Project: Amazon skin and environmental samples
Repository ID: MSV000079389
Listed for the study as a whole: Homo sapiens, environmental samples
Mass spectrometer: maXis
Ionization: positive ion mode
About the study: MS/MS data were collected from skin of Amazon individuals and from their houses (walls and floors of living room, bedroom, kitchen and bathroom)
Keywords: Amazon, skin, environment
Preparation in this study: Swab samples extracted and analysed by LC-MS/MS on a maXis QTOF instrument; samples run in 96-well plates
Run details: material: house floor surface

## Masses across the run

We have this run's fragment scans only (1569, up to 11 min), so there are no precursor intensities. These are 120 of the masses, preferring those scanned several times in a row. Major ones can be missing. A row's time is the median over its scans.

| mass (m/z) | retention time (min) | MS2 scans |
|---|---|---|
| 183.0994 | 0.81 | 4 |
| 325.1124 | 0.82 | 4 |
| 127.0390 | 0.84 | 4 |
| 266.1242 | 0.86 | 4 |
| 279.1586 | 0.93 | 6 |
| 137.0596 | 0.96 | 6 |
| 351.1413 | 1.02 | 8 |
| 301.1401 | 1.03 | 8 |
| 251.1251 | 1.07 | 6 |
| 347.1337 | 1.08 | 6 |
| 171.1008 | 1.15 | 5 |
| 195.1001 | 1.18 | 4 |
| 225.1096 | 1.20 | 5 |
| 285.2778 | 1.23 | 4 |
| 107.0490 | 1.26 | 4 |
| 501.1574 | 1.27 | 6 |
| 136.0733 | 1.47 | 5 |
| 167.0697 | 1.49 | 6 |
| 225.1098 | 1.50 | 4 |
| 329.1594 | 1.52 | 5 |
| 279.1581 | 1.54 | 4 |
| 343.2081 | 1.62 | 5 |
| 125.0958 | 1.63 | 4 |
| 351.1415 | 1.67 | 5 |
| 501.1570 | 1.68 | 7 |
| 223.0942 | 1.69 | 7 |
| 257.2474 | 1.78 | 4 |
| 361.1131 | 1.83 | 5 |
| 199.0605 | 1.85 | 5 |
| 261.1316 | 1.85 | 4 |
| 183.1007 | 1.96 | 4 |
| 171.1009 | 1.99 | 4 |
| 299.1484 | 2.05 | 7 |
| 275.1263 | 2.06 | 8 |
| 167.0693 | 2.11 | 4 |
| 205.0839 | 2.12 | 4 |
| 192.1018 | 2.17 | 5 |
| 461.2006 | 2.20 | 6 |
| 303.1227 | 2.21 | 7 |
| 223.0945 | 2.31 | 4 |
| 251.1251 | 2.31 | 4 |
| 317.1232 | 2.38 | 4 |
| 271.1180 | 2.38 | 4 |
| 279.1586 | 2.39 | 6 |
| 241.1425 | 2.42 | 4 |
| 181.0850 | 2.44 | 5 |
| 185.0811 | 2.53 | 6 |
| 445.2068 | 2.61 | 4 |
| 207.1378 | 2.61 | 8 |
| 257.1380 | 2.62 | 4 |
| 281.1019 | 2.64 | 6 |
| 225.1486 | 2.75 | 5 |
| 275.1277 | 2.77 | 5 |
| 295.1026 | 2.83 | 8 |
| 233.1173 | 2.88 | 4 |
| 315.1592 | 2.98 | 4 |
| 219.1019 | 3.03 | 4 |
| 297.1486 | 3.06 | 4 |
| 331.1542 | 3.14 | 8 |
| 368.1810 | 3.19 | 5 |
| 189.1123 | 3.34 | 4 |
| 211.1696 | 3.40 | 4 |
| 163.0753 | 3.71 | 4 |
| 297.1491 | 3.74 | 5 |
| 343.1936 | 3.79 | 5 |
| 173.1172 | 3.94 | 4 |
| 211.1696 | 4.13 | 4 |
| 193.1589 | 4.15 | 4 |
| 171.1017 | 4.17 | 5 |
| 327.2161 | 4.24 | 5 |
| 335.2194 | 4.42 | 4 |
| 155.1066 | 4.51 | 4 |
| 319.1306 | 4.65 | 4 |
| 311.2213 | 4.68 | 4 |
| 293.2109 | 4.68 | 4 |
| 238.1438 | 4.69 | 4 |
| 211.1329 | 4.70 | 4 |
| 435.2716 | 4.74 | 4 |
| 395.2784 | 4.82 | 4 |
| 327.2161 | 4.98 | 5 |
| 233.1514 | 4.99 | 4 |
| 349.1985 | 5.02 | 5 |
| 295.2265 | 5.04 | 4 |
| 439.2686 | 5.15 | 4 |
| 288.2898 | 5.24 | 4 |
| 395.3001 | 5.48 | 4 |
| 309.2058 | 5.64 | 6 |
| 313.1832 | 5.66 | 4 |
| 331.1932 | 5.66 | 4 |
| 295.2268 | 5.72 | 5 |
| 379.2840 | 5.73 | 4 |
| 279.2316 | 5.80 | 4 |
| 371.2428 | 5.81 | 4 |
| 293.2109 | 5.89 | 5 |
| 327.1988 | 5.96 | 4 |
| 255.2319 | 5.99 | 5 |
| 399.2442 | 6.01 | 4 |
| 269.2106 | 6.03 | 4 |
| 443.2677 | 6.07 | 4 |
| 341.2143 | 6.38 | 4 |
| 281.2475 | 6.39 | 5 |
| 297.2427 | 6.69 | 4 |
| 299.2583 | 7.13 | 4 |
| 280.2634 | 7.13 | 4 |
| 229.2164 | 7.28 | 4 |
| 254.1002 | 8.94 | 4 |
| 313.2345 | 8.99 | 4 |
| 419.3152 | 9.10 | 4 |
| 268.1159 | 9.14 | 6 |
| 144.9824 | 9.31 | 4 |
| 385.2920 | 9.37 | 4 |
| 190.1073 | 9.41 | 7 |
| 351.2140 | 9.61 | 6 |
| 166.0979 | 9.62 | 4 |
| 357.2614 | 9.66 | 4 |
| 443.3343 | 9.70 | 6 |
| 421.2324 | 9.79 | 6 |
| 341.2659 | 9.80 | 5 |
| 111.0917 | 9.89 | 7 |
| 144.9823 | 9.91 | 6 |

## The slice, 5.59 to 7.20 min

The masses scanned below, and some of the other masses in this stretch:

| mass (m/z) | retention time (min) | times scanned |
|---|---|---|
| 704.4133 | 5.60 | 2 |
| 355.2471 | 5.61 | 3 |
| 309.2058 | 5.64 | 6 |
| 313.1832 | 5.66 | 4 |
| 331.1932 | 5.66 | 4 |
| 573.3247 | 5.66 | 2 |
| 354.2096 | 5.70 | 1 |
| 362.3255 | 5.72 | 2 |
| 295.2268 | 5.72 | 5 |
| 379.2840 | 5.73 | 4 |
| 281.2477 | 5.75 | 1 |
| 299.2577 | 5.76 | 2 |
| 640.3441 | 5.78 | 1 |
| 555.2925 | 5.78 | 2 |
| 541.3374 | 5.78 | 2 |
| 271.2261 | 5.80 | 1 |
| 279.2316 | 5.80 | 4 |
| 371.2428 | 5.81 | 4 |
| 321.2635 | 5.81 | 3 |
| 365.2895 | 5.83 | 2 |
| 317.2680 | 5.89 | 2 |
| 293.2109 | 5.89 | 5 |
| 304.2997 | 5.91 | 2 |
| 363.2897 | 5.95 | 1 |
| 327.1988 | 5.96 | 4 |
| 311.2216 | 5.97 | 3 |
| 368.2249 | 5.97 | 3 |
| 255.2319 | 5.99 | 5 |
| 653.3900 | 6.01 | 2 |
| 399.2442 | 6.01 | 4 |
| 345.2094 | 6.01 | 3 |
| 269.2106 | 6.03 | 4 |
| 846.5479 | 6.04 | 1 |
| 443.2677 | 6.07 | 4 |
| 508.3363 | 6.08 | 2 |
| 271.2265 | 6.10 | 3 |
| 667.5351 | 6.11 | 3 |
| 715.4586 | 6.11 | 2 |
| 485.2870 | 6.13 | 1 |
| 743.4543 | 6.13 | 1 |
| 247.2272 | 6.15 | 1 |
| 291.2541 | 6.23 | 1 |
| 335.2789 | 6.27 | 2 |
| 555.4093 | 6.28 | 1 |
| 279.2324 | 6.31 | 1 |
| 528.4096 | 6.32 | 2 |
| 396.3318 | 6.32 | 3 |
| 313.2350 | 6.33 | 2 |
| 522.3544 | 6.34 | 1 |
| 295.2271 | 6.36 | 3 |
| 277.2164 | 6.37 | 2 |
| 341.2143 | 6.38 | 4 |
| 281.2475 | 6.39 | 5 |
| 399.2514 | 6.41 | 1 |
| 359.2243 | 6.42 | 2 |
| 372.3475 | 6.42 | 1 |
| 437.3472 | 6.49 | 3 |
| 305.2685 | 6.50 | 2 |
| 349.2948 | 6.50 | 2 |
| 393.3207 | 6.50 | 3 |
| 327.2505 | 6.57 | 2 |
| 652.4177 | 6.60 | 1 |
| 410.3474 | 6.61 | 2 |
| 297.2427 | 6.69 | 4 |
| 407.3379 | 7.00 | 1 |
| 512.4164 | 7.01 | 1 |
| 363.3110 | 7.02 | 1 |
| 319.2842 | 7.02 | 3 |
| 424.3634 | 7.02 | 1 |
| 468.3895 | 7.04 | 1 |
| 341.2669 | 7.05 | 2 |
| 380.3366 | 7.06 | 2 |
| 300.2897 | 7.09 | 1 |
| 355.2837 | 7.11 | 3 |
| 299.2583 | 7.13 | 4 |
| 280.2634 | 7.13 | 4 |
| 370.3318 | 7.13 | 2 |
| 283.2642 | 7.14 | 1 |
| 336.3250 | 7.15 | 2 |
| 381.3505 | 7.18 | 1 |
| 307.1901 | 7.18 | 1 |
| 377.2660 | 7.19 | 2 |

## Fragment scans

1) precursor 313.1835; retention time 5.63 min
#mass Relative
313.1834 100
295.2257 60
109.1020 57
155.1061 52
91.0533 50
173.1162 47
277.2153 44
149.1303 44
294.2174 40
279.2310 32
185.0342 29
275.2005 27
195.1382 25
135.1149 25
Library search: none. Formula: undetermined. Low-mass fragments fit 109.1020 C8H13+.

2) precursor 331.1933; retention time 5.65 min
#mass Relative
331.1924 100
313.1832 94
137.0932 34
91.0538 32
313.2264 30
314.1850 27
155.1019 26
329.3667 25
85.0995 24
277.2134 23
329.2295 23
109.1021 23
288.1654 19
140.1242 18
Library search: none. Formula: undetermined. Mass differences fit H2O to 313.1832. Low-mass fragments fit 109.1021 C8H13+, 91.0538 C7H7+.

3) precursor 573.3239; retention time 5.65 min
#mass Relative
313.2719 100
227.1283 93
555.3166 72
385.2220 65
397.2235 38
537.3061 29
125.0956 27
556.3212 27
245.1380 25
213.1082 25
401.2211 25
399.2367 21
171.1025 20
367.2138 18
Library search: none. Formula: undetermined. Low-mass fragments fit 171.1025 C9H15O3+.

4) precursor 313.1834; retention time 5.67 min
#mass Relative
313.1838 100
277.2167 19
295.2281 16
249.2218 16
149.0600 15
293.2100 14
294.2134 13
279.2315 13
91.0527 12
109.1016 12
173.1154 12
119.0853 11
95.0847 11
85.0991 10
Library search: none. Formula: undetermined. Low-mass fragments fit 119.0853 C9H11+, 109.1016 C8H13+.

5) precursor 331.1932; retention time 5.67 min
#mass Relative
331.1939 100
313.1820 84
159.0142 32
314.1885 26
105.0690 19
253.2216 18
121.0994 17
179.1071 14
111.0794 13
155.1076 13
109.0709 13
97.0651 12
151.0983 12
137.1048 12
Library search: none. Formula: undetermined. Mass differences fit H2O to 313.1820. Low-mass fragments fit 155.1076 C9H15O2+, 97.0651 C6H9O+.

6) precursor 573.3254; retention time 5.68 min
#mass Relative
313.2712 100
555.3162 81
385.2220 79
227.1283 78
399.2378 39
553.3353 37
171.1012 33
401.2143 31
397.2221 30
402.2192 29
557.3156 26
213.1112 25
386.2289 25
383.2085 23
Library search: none. Ranked ion formulas (unconfirmed): C34H42FN4O3+ 0.09. Mass differences fit H2O to 555.3162.

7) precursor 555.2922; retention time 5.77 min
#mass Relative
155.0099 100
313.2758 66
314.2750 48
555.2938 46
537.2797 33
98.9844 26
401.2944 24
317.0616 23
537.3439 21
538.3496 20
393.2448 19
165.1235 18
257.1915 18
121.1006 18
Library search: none. Formula: undetermined. Mass differences fit H2O to 537.2797. Low-mass fragments fit 121.1006 C9H13+.

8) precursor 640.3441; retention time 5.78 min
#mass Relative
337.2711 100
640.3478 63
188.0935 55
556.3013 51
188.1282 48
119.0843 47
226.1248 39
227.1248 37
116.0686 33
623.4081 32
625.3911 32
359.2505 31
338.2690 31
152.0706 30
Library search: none. Formula: undetermined.

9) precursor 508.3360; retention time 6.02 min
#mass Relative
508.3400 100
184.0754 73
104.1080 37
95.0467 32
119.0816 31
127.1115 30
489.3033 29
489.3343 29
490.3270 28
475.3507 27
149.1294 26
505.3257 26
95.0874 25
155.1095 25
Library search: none. Formula: undetermined. Mass differences fit H2O to 490.3270. Low-mass fragments fit 104.1080 C5H14NO+.

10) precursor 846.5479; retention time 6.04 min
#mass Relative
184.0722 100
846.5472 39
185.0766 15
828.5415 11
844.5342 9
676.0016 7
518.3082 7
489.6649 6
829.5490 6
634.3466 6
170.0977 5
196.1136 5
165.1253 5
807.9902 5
Assigned product ions: 828.5415 C44H79NO11P+, 184.0722 C5H15NO4P+. Ion formula C44H81NO12P+; adduct and structure open.

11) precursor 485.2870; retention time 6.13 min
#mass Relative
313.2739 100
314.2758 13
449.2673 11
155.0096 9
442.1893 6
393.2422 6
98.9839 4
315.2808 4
Fragments: 449.2673 C22H42O7P+, 393.2422 C19H38O6P+, 313.2739 C19H37O3+, 155.0096 C3H8O5P+. C22H45O9P, [M+H]+: LPG 16:0 or an isomer (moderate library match). The spectrum gives chain length, not branching or attachment site. Belongs to lysophosphatidylglycerol.

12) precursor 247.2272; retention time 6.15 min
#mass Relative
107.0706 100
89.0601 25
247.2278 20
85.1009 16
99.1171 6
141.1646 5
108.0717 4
Ion C14H31O3+, likely [M+H]+ of C14H30O3; structure open. Likely class: Organooxygen compounds.
Chance of each structure for C14H30O3 [M+H]+:
  2-(2-decoxyethoxy)ethanol, CCCCCCCCCCOCCOCCO, p=0.42
  not listed, p=0.58

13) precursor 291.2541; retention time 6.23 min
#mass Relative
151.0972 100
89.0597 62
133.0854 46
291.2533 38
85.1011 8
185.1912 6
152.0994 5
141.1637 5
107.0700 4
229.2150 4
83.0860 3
Ion C16H35O4+, likely [M+H]+ of C16H34O4; structure open. Likely class: Organooxygen compounds.

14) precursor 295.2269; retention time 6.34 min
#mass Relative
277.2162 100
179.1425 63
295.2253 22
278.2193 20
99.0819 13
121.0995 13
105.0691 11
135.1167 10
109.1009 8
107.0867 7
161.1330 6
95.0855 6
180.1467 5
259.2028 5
Lipid FA 18:3;O (C18H30O3, [M+H]+), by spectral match. Class: fatty acid.

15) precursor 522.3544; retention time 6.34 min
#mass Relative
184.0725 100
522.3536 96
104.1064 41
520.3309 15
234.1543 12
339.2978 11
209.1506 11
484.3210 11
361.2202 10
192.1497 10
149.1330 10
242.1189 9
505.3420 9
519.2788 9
Assigned ions: 184.0725 C5H15NO4P+, 149.1330 C11H17+, 104.1064 C5H14NO+. [M+H]+ of LPC 18:1, C26H52NO7P (rule-based lipid annotation).

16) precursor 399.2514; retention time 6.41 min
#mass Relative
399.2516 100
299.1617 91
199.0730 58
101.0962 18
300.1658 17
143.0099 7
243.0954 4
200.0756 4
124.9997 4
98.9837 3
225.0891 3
Level 2: Tri(butoxyethyl)phosphate | C18H39O7P | [M+H]+ | CCCCOCCOP(=O)(OCCOCCCC)OCCOCCCC. (Organic phosphoric acids and derivatives)

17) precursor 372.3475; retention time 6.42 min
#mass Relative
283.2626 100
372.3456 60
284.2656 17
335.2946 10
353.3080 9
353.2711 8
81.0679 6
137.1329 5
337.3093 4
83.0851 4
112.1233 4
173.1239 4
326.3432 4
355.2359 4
Assigned product ions: 337.3093 C22H41O2+, 326.3432 C21H44NO+, 283.2626 C18H35O2+, 137.1329 C10H17+, 83.0851 C6H11+. Ion formula C22H46NO3+; adduct and structure open.

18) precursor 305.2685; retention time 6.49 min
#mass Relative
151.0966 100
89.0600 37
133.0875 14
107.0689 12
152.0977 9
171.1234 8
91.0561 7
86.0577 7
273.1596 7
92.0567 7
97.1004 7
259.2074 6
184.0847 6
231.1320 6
Ion C17H37O4+, likely [M+H]+ of C17H36O4; structure open. Likely class: Organooxygen compounds.

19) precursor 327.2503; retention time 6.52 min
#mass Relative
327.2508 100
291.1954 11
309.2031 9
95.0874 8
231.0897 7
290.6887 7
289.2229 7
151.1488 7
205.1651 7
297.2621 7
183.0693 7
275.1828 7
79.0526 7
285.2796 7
Appears at about the same time as scan 18, and together they fit one molecule, C17H36O4, as [M+H]+ there and [M+Na]+ here. The ion is then C17H36NaO4+.

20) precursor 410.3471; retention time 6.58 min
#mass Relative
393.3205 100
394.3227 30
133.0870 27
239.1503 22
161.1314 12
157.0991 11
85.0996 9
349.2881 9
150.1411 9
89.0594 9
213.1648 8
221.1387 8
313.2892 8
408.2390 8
Tentative composition C21H48NO6+. A better scan would help confirm this.
Chance of each structure for C21H44O6 [M+NH4]+:
  2-[2-[2-[2-(2-undecoxyethoxy)ethoxy]ethoxy]ethoxy]ethanol, CCCCCCCCCCCOCCOCCOCCOCCOCCO, p=0.24
  CCCCCCC(CCCC)OCCOCCOCCOCCOCCO, p=0.03
  not listed, p=0.73

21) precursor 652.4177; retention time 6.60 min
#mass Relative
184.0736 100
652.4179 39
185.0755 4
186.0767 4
Tentative composition C32H63NO10P+. Likely class: Glycerophospholipids.

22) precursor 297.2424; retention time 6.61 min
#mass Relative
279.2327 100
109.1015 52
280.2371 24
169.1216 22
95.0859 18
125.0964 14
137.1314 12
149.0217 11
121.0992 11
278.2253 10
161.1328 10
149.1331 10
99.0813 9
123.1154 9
Ion formula C18H33O3+; adduct and structure open.

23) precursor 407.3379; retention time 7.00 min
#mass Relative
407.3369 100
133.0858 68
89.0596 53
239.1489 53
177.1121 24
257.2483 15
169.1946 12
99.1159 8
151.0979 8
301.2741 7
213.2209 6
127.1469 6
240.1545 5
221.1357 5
Fragment formulas: 239.1489 C10H23O6+, 169.1946 C12H25+. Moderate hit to Laureth-5, CCCCCCCCCCCCOCCOCCOCCOCCOCCO; C22H46O6 as [M+H]+. The formula is firmer than the structure. Chain isomers are possible. Compound class: Organic oxygen compounds > Organooxygen compounds.

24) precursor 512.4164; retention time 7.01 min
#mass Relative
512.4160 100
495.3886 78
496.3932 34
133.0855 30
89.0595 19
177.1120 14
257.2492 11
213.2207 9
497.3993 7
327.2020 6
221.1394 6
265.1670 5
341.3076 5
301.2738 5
Assigned product ions: 495.3886 C26H55O8+, 133.0855 C6H13O3+. [M+NH4]+ of C26H54O8; a weak lead is Dodecylheptaglycol, CCCCCCCCCCCCOCCOCCOCCOCCOCCOCCOCCO or something close to it. Likely class: Organooxygen compounds.

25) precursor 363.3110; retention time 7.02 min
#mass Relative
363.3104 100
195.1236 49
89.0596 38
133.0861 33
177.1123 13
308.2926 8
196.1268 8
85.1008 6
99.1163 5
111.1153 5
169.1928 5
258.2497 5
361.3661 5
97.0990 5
[M+H]+ of C20H42O5; a weak lead is 3,6,9,12-Tetraoxatetracosan-1-ol, CCCCCCCCCCCCOCCOCCOCCOCCO or something close to it. Likely class: Organooxygen compounds.
Chance of each structure for C20H42O5 [M+H]+:
  3,6,9,12-Tetraoxatetracosan-1-ol, CCCCCCCCCCCCOCCOCCOCCOCCO, p=0.40
  not listed, p=0.60

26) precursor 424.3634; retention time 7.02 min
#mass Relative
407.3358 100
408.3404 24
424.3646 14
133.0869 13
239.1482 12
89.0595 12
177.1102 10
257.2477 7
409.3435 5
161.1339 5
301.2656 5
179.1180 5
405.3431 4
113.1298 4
Comes out with scan 23, and the two masses fit one molecule, C22H46O6, as [M+H]+ there and [M+NH4]+ here. [M+NH4]+ of C22H46O6; probably Laureth-5, CCCCCCCCCCCCOCCOCCOCCOCCOCCO or a near isomer.

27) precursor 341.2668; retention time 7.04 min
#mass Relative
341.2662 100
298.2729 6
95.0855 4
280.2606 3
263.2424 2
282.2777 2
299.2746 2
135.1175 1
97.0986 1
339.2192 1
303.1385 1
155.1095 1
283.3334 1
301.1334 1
Tentative composition C18H38NaO4+. Another ion of the same compound would help confirm this.

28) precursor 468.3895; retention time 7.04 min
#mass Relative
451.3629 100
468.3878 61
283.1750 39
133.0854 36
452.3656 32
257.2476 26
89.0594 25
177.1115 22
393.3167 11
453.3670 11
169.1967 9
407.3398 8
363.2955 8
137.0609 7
Fragment formulas: 451.3629 C24H51O7+, 283.1750 C12H27O7+. [M+NH4]+ of C24H50O7; a weak lead is Hexaethylene glycol monododecyl ether, CCCCCCCCCCCCOCCOCCOCCOCCOCCOCCO or something close to it. Likely class: Organooxygen compounds.

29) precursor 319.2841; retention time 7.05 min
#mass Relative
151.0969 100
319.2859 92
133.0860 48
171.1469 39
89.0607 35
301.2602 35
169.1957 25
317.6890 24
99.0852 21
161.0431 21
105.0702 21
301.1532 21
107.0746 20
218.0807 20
Fragment formulas: 169.1957 C12H25+, 151.0969 C6H15O4+. Tentative composition C18H39O4+. Much of the strong signal is not assigned to this ion.

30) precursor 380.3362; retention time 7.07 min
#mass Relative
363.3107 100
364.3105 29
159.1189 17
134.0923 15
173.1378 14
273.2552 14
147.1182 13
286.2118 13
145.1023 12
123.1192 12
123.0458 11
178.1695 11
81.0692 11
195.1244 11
Elutes with scan 25, and together they fit one molecule, C20H42O5, as [M+H]+ there and [M+NH4]+ here. That would make the ion C20H46NO5+.

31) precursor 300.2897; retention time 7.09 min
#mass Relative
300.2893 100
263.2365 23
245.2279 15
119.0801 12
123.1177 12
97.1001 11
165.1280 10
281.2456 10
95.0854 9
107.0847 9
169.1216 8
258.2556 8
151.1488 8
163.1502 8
Ion formula C18H38NO2+; adduct and structure open.

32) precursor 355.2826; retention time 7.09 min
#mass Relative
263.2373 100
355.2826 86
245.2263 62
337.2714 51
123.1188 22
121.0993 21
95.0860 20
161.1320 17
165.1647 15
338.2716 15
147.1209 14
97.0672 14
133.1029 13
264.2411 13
Likely the lipid MG 18:2 (C21H38O4, [M+H]+).

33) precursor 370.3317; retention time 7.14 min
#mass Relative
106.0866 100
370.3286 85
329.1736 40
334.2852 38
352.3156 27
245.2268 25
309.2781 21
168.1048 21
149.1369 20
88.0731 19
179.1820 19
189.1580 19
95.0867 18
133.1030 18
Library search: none. Formula: undetermined. Low-mass fragments fit 106.0866 C4H12NO2+.

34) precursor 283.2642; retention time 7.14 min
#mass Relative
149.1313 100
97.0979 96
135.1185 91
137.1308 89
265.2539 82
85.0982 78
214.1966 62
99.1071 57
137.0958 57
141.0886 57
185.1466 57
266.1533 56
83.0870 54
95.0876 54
Ion formula C18H35O2+; adduct and structure open. A better scan would help confirm this. Much of the strong signal is not assigned to this ion.

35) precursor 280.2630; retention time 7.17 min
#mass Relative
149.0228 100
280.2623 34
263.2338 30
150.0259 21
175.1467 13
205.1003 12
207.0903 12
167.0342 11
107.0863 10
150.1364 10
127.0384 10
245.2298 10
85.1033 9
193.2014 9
Tentative composition C18H34NO+. Much of the strong signal is not assigned to this ion.

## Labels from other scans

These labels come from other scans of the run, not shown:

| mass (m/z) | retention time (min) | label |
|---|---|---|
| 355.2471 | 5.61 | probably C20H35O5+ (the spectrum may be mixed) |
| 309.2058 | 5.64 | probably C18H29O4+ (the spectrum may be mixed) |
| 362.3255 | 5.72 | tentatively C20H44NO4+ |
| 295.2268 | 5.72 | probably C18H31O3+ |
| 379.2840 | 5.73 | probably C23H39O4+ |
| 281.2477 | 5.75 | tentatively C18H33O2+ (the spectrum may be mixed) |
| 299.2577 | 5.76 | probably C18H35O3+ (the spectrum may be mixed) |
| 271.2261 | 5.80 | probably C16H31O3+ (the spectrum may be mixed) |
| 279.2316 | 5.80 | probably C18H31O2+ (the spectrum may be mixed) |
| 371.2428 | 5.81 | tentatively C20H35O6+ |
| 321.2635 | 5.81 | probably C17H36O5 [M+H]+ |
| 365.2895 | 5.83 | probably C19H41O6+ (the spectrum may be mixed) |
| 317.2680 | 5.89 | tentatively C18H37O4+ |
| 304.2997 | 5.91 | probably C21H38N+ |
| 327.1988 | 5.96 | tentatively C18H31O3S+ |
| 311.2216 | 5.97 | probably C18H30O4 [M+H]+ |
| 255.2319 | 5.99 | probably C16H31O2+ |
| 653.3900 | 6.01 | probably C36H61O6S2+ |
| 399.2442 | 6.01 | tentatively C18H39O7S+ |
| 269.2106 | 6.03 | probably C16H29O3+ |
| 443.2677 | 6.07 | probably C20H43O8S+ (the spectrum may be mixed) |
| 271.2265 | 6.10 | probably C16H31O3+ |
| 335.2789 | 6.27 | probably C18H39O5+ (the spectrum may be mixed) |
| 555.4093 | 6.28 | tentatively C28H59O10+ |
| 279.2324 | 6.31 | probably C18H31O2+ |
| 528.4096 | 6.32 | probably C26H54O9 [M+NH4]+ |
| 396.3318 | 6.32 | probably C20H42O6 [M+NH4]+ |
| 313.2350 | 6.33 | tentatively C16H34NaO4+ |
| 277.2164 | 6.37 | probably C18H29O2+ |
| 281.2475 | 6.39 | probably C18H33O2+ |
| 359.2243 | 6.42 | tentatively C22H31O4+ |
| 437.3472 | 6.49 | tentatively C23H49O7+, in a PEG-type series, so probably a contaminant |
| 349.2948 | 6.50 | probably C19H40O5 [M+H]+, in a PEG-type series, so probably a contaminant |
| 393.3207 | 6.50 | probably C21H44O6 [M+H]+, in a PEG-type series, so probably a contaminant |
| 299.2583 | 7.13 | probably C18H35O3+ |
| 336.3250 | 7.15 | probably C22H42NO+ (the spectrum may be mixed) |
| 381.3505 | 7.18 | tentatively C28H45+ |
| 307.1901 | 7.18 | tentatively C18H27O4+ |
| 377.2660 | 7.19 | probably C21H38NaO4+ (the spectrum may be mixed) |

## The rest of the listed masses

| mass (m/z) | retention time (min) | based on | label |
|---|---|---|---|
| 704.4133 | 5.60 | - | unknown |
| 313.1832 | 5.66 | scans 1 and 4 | unknown |
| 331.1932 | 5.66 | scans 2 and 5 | unknown |
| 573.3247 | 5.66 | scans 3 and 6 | unknown |
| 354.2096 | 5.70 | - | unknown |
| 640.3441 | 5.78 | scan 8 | unknown |
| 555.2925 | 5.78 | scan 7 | unknown |
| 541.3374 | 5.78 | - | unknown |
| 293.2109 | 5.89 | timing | probably [M+H-H2O]+ of the molecule that gives 311.2216 (C18H30O4) |
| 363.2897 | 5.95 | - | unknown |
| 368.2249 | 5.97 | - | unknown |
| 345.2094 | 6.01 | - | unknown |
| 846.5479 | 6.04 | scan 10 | C44H81NO12P+ |
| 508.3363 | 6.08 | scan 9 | unknown |
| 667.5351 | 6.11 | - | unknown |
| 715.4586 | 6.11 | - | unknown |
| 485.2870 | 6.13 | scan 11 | tentatively LPG 16:0 or an isomer, C22H45O9P [M+H]+ |
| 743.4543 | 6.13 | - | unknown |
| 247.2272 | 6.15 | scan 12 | probably C14H30O3 [M+H]+ |
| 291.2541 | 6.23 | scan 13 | probably C16H34O4 [M+H]+ |
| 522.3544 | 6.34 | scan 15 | LPC 18:1, C26H52NO7P [M+H]+ |
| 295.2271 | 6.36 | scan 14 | putatively FA 18:3;O, C18H30O3 [M+H]+ |
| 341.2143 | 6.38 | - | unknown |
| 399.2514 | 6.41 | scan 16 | putatively Tri(butoxyethyl)phosphate, C18H39O7P [M+H]+, usually a lab contaminant |
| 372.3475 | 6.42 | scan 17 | C22H46NO3+ |
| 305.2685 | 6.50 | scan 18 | probably C17H36O4 [M+H]+, in a PEG-type series, so probably a contaminant |
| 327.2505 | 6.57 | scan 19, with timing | probably [M+Na]+ of the molecule that gives 305.2685 (C17H36O4), in a PEG-type series, so probably a contaminant |
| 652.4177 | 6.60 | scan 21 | tentatively C32H63NO10P+ |
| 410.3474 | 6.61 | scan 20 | tentatively C21H48NO6+ |
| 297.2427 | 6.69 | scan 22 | C18H33O3+ |
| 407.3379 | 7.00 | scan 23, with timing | probably [M+H]+ of the molecule that gives 424.3634 (likely Laureth-5 or an isomer), usually a lab contaminant |
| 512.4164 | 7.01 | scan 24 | tentatively Dodecylheptaglycol or an isomer, C26H54O8 [M+NH4]+, usually a lab contaminant |
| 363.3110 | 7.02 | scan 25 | tentatively 3,6,9,12-Tetraoxatetracosan-1-ol or an isomer, C20H42O5 [M+H]+, usually a lab contaminant |
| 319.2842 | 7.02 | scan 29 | tentatively C18H39O4+ (the spectrum may be mixed) |
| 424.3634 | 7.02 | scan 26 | likely Laureth-5 or an isomer, C22H46O6 [M+NH4]+, usually a lab contaminant |
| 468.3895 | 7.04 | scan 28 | tentatively Hexaethylene glycol monododecyl ether or an isomer, C24H50O7 [M+NH4]+, usually a lab contaminant |
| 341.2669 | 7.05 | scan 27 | tentatively C18H38NaO4+ |
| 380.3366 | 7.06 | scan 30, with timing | probably [M+NH4]+ of the molecule that gives 363.3110 (tentatively 3,6,9,12-Tetraoxatetracosan-1-ol or an isomer), usually a lab contaminant |
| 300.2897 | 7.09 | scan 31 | probably C18H38NO2+ |
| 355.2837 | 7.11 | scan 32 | likely MG 18:2, C21H38O4 [M+H]+ |
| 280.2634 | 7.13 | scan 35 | tentatively C18H34NO+ (the spectrum may be mixed) |
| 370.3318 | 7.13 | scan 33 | unknown |
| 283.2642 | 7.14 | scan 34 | probably C18H35O2+ (the spectrum may be mixed) |

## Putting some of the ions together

- At 5.97 min, 2 masses probably come from one molecule, C18H30O4: 311.2216 [M+H]+ and 293.2109 [M+H-H2O]+.
- At 6.50 min, 2 masses probably come from one molecule, C17H36O4, in a PEG-type series, so probably a contaminant: 305.2685 [M+H]+ and 327.2505 [M+Na]+.
- At 7.02 min, 2 masses probably come from one molecule, tentatively 3,6,9,12-Tetraoxatetracosan-1-ol or an isomer (C20H42O5), usually a lab contaminant: 363.3110 [M+H]+ and 380.3366 [M+NH4]+.
- At 7.02 min, 2 masses probably come from one molecule, likely Laureth-5 or an isomer (C22H46O6), usually a lab contaminant: 424.3634 [M+NH4]+ and 407.3379 [M+H]+.